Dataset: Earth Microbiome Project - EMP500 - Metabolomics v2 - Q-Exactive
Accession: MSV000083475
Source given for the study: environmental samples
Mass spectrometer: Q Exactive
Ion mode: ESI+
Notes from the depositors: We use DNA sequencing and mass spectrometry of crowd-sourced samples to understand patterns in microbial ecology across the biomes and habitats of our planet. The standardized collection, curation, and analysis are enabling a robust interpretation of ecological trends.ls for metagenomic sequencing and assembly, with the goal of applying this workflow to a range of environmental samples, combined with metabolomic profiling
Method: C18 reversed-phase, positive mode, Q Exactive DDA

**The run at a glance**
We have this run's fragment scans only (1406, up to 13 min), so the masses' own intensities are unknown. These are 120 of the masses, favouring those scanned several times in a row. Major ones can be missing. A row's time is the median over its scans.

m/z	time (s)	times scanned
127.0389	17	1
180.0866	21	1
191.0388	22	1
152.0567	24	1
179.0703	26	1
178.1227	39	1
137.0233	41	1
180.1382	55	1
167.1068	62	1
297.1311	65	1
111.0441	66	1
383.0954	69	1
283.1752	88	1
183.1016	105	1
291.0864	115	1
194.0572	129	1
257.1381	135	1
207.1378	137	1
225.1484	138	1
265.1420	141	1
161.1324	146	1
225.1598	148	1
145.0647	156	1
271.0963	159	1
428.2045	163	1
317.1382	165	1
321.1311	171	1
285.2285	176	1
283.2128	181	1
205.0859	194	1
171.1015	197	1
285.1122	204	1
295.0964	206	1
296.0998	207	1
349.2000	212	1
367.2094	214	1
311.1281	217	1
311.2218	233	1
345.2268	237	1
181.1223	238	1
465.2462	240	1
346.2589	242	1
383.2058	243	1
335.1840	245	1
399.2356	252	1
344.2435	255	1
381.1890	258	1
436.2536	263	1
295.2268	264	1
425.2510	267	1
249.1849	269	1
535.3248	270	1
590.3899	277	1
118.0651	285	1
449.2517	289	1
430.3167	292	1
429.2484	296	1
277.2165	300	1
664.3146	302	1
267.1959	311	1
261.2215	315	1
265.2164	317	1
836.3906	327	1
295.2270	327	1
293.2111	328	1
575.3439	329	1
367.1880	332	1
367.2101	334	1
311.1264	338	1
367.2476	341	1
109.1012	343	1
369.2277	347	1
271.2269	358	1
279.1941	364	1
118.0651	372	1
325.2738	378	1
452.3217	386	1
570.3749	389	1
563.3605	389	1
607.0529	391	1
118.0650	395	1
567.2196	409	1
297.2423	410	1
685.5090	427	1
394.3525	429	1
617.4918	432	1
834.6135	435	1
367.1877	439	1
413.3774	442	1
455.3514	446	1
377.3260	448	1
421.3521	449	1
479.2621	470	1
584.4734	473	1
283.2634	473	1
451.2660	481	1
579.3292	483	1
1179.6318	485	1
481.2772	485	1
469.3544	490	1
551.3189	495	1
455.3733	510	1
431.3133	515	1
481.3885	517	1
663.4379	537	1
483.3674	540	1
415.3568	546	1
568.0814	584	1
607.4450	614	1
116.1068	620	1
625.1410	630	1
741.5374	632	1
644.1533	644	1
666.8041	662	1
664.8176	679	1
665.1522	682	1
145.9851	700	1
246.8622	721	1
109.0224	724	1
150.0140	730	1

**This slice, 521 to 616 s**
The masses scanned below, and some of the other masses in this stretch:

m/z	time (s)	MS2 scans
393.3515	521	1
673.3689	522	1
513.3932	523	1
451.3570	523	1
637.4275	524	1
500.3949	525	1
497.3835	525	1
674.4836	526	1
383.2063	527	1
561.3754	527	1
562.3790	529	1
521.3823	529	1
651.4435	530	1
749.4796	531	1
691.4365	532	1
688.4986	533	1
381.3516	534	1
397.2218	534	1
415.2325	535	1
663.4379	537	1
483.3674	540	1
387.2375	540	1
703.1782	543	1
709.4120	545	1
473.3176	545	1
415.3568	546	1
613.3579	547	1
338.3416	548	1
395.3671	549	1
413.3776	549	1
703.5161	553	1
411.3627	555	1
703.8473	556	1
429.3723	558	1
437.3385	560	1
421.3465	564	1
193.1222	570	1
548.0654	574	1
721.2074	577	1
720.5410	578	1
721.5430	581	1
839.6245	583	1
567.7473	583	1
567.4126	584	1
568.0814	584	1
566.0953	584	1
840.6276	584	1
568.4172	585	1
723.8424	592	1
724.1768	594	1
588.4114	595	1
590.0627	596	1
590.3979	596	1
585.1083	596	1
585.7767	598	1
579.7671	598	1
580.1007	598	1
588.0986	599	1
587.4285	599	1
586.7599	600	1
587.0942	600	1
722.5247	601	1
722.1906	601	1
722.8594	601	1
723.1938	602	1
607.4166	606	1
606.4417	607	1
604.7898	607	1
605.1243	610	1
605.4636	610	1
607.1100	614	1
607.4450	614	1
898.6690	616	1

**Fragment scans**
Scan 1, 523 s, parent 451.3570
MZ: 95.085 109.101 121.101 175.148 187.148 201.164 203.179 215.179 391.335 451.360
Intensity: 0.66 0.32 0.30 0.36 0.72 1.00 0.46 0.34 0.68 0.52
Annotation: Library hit: methyl betulonate; C31H48O3; [M+H-H2O]+; CC12CCC3(C(=O)OC)CCC(C(=C)C)C3C1CCC1C3(C)CCC(=O)C(C)(C)C3CCC12C.
Assigned peaks:
m/z 451.360 C31H47O2+ precursor
m/z 391.335 C29H43+ (C2H4O2 lost)
m/z 215.179 C16H23+
m/z 203.179 C15H23+
m/z 201.164 C15H21+
m/z 187.148 C14H19+
m/z 175.148 C13H19+
m/z 121.101 C9H13+
m/z 109.101 C8H13+
m/z 95.085 C7H11+

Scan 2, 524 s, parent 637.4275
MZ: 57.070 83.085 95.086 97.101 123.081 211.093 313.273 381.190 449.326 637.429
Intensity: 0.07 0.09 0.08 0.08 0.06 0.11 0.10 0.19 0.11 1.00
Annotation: Ion formula probably C34H62NaO9+. The call may need more than this one scan. Estimated probability 0.69.
Assigned peaks:
m/z 637.429 C34H62NaO9+ precursor
m/z 449.326 C27H45O5+
m/z 381.190 C18H30NaO7+
m/z 313.273 C19H37O3+
m/z 211.093 C9H16NaO4+
m/z 123.081 C8H11O+
m/z 97.101 C7H13+
m/z 95.086 C7H11+
m/z 83.085 C6H11+
m/z 57.070 C4H9+

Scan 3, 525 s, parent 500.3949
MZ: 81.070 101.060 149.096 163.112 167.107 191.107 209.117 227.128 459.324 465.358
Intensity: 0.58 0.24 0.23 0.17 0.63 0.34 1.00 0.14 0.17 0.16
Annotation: The ion is C28H54NO6+. Estimated probability 0.94.
Assigned peaks:
m/z 465.358 C28H49O5+ (H2O + NH3 lost)
m/z 227.128 C12H19O4+
m/z 209.117 C12H17O3+
m/z 191.107 C12H15O2+
m/z 167.107 C10H15O2+
m/z 163.112 C11H15O+
m/z 149.096 C10H13O+
m/z 101.060 C5H9O2+
m/z 81.070 C6H9+

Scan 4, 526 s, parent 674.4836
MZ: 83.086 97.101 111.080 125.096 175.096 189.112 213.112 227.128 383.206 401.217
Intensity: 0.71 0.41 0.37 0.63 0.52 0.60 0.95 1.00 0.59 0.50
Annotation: Ion formula probably C36H68NO10+.
Assigned peaks:
m/z 401.217 C20H33O8+
m/z 227.128 C12H19O4+
m/z 213.112 C11H17O4+
m/z 189.112 C9H17O4+
m/z 175.096 C8H15O4+
m/z 125.096 C8H13O+
m/z 111.080 C7H11O+
m/z 97.101 C7H13+
m/z 83.086 C6H11+

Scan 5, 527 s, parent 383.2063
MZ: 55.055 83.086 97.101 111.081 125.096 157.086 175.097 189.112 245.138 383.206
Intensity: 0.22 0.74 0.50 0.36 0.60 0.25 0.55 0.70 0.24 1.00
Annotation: Ion formula probably C20H31O7+. A better scan would help confirm this. Estimated probability 0.79.
Assigned peaks:
m/z 383.206 C20H31O7+ precursor
m/z 245.138 C12H21O5+
m/z 189.112 C9H17O4+
m/z 175.097 C8H15O4+
m/z 157.086 C8H13O3+
m/z 125.096 C8H13O+
m/z 111.081 C7H11O+
m/z 97.101 C7H13+
m/z 83.086 C6H11+
m/z 55.055 C4H7+

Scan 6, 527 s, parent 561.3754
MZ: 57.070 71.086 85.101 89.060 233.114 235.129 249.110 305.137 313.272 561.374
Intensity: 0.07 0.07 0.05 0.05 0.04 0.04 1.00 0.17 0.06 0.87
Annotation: Ion formula probably C31H54NaO7+. Estimated probability 0.69.
Assigned peaks:
m/z 561.374 C31H54NaO7+ precursor
m/z 305.137 C15H22NaO5+
m/z 249.110 C12H18NaO4+
m/z 85.101 C6H13+
m/z 71.086 C5H11+
m/z 57.070 C4H9+

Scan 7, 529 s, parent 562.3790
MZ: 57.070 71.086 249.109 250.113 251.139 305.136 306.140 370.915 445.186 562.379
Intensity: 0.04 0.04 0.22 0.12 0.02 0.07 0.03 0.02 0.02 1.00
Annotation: Small ions: 71.086 C5H11+, 57.070 C4H9+.

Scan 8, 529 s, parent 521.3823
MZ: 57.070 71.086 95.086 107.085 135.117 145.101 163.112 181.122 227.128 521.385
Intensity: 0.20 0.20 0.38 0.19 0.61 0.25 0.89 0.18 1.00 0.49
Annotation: Ion formula probably C31H53O6+. Estimated probability 0.81.
Assigned peaks:
m/z 521.385 C31H53O6+ precursor
m/z 227.128 C12H19O4+
m/z 181.122 C11H17O2+
m/z 163.112 C11H15O+
m/z 145.101 C11H13+
m/z 135.117 C10H15+
m/z 107.085 C8H11+
m/z 95.086 C7H11+
m/z 71.086 C5H11+
m/z 57.070 C4H9+

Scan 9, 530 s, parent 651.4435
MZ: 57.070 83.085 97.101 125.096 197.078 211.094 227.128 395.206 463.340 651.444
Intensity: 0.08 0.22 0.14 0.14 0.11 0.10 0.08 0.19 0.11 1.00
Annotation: Ion formula probably C35H64NaO9+.
Assigned peaks:
m/z 651.444 C35H64NaO9+ precursor
m/z 227.128 C12H19O4+
m/z 211.094 C9H16NaO4+
m/z 197.078 C8H14NaO4+
m/z 125.096 C8H13O+
m/z 97.101 C7H13+
m/z 83.085 C6H11+
m/z 57.070 C4H9+

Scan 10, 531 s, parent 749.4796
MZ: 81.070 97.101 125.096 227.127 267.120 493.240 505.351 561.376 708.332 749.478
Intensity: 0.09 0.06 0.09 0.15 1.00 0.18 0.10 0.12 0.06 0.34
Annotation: Ion formula probably C40H70NaO11+.
Assigned peaks:
m/z 749.478 C40H70NaO11+ precursor
m/z 561.376 C31H54NaO7+
m/z 493.240 C24H38NaO9+
m/z 267.120 C12H20NaO5+
m/z 227.127 C12H19O4+
m/z 125.096 C8H13O+
m/z 97.101 C7H13+
m/z 81.070 C6H9+

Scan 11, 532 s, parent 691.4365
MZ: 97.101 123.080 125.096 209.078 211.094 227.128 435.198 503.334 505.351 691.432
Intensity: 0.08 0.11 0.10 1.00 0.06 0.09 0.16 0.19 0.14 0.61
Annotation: Small ions: 125.096 C8H13O+, 123.080 C8H11O+, 97.101 C7H13+.

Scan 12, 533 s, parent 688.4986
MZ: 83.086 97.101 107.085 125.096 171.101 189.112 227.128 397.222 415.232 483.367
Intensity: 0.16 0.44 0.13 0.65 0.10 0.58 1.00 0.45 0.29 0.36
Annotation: Ion formula probably C37H70NO10+.
Assigned peaks:
m/z 483.367 C28H51O6+
m/z 415.232 C21H35O8+
m/z 227.128 C12H19O4+
m/z 189.112 C9H17O4+
m/z 171.101 C9H15O3+
m/z 125.096 C8H13O+
m/z 107.085 C8H11+
m/z 97.101 C7H13+
m/z 83.086 C6H11+

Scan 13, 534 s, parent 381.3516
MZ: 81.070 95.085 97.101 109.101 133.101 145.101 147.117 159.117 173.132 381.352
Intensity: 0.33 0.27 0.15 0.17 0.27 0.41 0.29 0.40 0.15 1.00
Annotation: The ion is C28H45+. Estimated probability 0.97. Class: Steroids and steroid derivatives.
Assigned peaks:
m/z 381.352 C28H45+ precursor
m/z 173.132 C13H17+
m/z 159.117 C12H15+
m/z 147.117 C11H15+
m/z 145.101 C11H13+
m/z 133.101 C10H13+
m/z 109.101 C8H13+
m/z 97.101 C7H13+
m/z 95.085 C7H11+
m/z 81.070 C6H9+

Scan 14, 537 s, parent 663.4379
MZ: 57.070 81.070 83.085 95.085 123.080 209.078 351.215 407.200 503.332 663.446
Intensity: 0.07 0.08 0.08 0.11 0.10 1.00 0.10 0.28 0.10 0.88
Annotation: Small ions: 123.080 C8H11O+, 95.085 C7H11+, 83.085 C6H11+, 81.070 C6H9+, 57.070 C4H9+.

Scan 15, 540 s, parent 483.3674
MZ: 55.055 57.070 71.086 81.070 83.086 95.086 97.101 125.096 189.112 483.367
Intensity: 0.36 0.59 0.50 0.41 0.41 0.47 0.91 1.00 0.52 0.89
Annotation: Ion formula probably C28H51O6+. This ion alone may not settle the call. Estimated probability 0.59.
Assigned peaks:
m/z 483.367 C28H51O6+ precursor
m/z 189.112 C9H17O4+
m/z 125.096 C8H13O+
m/z 97.101 C7H13+
m/z 95.086 C7H11+
m/z 83.086 C6H11+
m/z 81.070 C6H9+
m/z 71.086 C5H11+
m/z 57.070 C4H9+
m/z 55.055 C4H7+

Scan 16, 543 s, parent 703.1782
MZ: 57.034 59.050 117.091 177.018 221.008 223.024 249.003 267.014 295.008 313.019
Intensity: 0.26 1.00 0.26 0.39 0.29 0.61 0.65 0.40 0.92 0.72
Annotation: Small ions: 117.091 C6H13O2+, 59.050 C3H7O+, 57.034 C3H5O+. Tentative formulas, best first: C38H32NaO12+ 0.21; C23H35N4O21+ 0.12.

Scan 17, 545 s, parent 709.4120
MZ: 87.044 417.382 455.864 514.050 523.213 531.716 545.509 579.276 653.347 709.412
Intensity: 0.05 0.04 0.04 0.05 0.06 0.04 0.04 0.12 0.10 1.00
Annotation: Small ions: 87.044 C4H7O2+. Tentative formulas, best first: C33H61N2O14+ 0.08.

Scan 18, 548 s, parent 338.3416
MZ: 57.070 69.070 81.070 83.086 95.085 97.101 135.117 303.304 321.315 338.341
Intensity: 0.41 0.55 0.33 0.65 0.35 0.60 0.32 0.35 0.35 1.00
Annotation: Ion C22H44NO+, likely [M+H]+ of C22H43NO; structure open. Estimated probability 0.95.
Assigned peaks:
m/z 338.341 C22H44NO+ precursor
m/z 321.315 C22H41O+ (NH3 lost)
m/z 303.304 C22H39+ (H2O + NH3 lost)
m/z 135.117 C10H15+
m/z 97.101 C7H13+
m/z 95.085 C7H11+
m/z 83.086 C6H11+
m/z 81.070 C6H9+
m/z 69.070 C5H9+
m/z 57.070 C4H9+

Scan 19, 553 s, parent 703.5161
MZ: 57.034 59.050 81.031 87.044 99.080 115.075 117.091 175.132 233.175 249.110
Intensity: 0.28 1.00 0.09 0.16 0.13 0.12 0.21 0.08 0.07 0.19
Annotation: Small ions: 117.091 C6H13O2+, 115.075 C6H11O2+, 99.080 C6H11O+, 87.044 C4H7O2+, 59.050 C3H7O+, 57.034 C3H5O+.

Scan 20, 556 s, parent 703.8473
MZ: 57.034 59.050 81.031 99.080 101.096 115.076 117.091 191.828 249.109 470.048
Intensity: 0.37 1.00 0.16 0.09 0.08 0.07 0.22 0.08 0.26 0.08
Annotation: Small ions: 117.091 C6H13O2+, 115.076 C6H11O2+, 101.096 C6H13O+, 99.080 C6H11O+, 59.050 C3H7O+, 57.034 C3H5O+.

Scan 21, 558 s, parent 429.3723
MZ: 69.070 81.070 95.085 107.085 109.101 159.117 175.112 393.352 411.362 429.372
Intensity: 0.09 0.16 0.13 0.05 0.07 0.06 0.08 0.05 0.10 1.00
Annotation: [M+H]+ of C29H48O2; a weak lead is CCC(CCC(C)C1CCC2C3C(=O)C=C4CC(O)CCC4(C)C3CCC12C)C(C)C or something close to it. Estimated probability 0.51. Class: Steroids and steroid derivatives.
Assigned peaks:
m/z 429.372 C29H49O2+ precursor
m/z 411.362 C29H47O+ (H2O lost)
m/z 393.352 C29H45+ (2 H2O lost)
m/z 175.112 C12H15O+
m/z 159.117 C12H15+
m/z 109.101 C8H13+
m/z 107.085 C8H11+
m/z 95.085 C7H11+
m/z 81.070 C6H9+
m/z 69.070 C5H9+
Chance of each structure for C29H48O2 [M+H]+:
CCC(CCC(C)C1CCC2C3C(=O)C=C4CC(O)CCC4(C)C3CCC12C)C(C)C, p=0.40
Stigmastane-3,6-dione, CCC(CCC(C)C1CCC2C3CC(=O)C4CC(=O)CCC4(C)C3CCC12C)C(C)C, p=0.08
CCC(CCC(C)C1CCC2C3C(C=O)=C4CC(O)CCC4(C)C3CCC12C)C(C)C, p=0.04
CCC(CCC(C)C1CCC2C3C(=O)C(=O)C4CCCCC4(C)C3CCC12C)C(C)C, p=0.03
none of these, p=0.45

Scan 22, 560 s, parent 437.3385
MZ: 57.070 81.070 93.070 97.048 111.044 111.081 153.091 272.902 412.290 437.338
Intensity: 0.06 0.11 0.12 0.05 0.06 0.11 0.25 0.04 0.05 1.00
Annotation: Ion formula probably C28H46NaO2+. This ion alone may not settle the call. Estimated probability 0.61.
Assigned peaks:
m/z 437.338 C28H46NaO2+ precursor
m/z 153.091 C9H13O2+
m/z 111.081 C7H11O+
m/z 111.044 C6H7O2+
m/z 93.070 C7H9+
m/z 81.070 C6H9+
m/z 57.070 C4H9+

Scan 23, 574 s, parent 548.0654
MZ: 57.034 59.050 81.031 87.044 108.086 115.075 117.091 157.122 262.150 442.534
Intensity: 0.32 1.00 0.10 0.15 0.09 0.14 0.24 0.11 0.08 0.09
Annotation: Small ions: 117.091 C6H13O2+, 115.075 C6H11O2+, 87.044 C4H7O2+, 59.050 C3H7O+, 57.034 C3H5O+.

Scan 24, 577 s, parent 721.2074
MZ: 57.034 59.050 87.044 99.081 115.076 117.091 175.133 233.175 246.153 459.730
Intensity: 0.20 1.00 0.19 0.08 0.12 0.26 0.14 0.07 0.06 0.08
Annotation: Tentative formulas, best first: C44H33O10+ 0.52. Top candidate: [M+H]+ of C44H32O10. Under C44H33O10+: fragments: 117.091 C6H13O2+, 115.076 C6H11O2+, 99.081 C6H11O+, 87.044 C4H7O2+, 59.050 C3H7O+, 57.034 C3H5O+.

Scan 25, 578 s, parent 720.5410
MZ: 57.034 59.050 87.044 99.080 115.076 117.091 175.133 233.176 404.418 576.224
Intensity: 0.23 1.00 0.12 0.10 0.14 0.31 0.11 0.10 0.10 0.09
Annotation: Tentative formulas, best first: C42H74NO8+ 0.83. Top candidate: [M+H]+ of C42H73NO8. Under C42H74NO8+: assigned ions: 175.133 C9H19O3+, 117.091 C6H13O2+, 115.076 C6H11O2+, 99.080 C6H11O+, 87.044 C4H7O2+, 59.050 C3H7O+, 57.034 C3H5O+.

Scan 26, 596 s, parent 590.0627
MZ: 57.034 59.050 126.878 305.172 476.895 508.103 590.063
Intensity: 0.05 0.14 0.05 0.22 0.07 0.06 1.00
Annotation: Small ions: 59.050 C3H7O+, 57.034 C3H5O+.

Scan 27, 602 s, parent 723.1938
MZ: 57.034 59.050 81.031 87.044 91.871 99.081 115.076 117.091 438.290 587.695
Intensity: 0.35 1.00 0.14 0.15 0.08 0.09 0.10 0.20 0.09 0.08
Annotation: Small ions: 117.091 C6H13O2+, 115.076 C6H11O2+, 99.081 C6H11O+, 87.044 C4H7O2+, 59.050 C3H7O+, 57.034 C3H5O+. Tentative formulas, best first: C31H42NaO14P2+ 0.43; C27H40NaO21+ 0.11.

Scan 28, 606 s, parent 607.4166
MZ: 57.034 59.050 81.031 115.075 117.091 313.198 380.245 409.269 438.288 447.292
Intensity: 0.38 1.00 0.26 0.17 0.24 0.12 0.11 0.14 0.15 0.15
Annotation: Small ions: 117.091 C6H13O2+, 115.075 C6H11O2+, 59.050 C3H7O+, 57.034 C3H5O+.

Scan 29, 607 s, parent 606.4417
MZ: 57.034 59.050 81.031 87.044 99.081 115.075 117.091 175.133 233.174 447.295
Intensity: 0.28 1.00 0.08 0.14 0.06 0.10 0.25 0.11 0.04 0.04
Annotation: Small ions: 117.091 C6H13O2+, 115.075 C6H11O2+, 99.081 C6H11O+, 87.044 C4H7O2+, 59.050 C3H7O+, 57.034 C3H5O+.

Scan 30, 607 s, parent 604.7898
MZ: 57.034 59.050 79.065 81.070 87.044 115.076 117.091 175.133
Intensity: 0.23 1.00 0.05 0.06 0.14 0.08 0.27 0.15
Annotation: Small ions: 117.091 C6H13O2+, 115.076 C6H11O2+, 87.044 C4H7O2+, 81.070 C6H9+, 59.050 C3H7O+, 57.034 C3H5O+.

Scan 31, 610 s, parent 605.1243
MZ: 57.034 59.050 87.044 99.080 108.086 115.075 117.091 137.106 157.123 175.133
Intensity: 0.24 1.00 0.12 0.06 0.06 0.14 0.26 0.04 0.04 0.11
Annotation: Small ions: 117.091 C6H13O2+, 115.075 C6H11O2+, 99.080 C6H11O+, 87.044 C4H7O2+, 59.050 C3H7O+, 57.034 C3H5O+.

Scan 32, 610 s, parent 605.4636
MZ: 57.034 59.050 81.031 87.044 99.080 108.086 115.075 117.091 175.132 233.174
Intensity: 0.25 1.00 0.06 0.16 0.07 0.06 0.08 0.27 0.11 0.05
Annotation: Small ions: 117.091 C6H13O2+, 115.075 C6H11O2+, 99.080 C6H11O+, 87.044 C4H7O2+, 59.050 C3H7O+, 57.034 C3H5O+. Tentative formulas, best first: C34H61N4O5+ 0.18.

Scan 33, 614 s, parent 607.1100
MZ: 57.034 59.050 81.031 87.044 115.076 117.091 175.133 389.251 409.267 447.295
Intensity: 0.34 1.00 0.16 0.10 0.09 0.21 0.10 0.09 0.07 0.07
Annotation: Small ions: 117.091 C6H13O2+, 115.076 C6H11O2+, 87.044 C4H7O2+, 59.050 C3H7O+, 57.034 C3H5O+.

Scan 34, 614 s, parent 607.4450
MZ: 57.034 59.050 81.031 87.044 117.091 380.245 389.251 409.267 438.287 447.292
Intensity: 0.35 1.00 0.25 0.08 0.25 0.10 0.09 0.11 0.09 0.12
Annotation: Small ions: 117.091 C6H13O2+, 87.044 C4H7O2+, 59.050 C3H7O+, 57.034 C3H5O+.

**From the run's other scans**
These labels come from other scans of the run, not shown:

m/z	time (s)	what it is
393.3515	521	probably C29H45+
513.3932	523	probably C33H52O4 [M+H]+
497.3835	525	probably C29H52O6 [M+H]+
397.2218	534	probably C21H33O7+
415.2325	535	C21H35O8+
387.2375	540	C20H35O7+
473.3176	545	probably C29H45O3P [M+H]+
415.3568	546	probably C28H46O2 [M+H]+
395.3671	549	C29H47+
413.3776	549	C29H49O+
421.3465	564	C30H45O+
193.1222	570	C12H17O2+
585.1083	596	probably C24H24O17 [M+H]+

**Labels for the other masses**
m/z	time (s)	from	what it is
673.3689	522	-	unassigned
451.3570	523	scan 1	putatively methyl betulonate, C31H48O3 [M+H-H2O]+
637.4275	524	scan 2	tentatively C34H62NaO9+
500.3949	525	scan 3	C28H54NO6+
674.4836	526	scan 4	tentatively C36H68NO10+
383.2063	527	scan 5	tentatively C20H31O7+
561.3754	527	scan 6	tentatively C31H54NaO7+
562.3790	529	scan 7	unassigned
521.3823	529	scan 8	tentatively C31H53O6+
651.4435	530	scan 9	tentatively C35H64NaO9+
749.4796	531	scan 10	tentatively C40H70NaO11+
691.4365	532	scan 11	unassigned
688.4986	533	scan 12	tentatively C37H70NO10+
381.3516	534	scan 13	C28H45+
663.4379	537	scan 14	unassigned
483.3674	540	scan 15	tentatively C28H51O6+
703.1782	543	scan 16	unassigned
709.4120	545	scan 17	unassigned
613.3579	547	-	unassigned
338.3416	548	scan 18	probably C22H43NO [M+H]+
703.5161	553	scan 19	unassigned
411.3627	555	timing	probably [M+H-H2O]+ of the molecule that gives 429.3723 (C29H48O2)
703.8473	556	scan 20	unassigned
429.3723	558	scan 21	tentatively CCC(CCC(C)C1CCC2C3C(=O)C=C4CC(O)CCC4(C)C3CCC12C)C(C)C or an isomer, C29H48O2 [M+H]+
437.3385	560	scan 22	tentatively C28H46NaO2+
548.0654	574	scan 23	unassigned
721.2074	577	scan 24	unassigned
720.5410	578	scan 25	unassigned
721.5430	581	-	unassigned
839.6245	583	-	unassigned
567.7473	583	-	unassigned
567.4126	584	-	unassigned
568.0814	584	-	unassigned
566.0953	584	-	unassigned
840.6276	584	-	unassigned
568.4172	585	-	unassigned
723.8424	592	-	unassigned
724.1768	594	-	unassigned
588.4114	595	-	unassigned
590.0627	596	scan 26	unassigned
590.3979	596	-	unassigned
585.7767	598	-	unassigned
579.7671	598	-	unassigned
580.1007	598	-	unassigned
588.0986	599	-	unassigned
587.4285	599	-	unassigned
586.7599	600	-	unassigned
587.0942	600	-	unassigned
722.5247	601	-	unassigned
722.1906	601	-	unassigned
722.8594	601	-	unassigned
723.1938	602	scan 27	unassigned
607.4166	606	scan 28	unassigned
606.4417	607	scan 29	unassigned
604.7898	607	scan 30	unassigned
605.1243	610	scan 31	unassigned
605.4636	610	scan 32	unassigned
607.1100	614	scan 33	unassigned
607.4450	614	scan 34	unassigned
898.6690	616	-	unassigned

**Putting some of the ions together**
- At 558 s, 2 masses probably come from one molecule, tentatively CCC(CCC(C)C1CCC2C3C(=O)C=C4CC(O)CCC4(C)C3CCC12C)C(C)C or an isomer (C29H48O2): 429.3723 [M+H]+ and 411.3627 [M+H-H2O]+.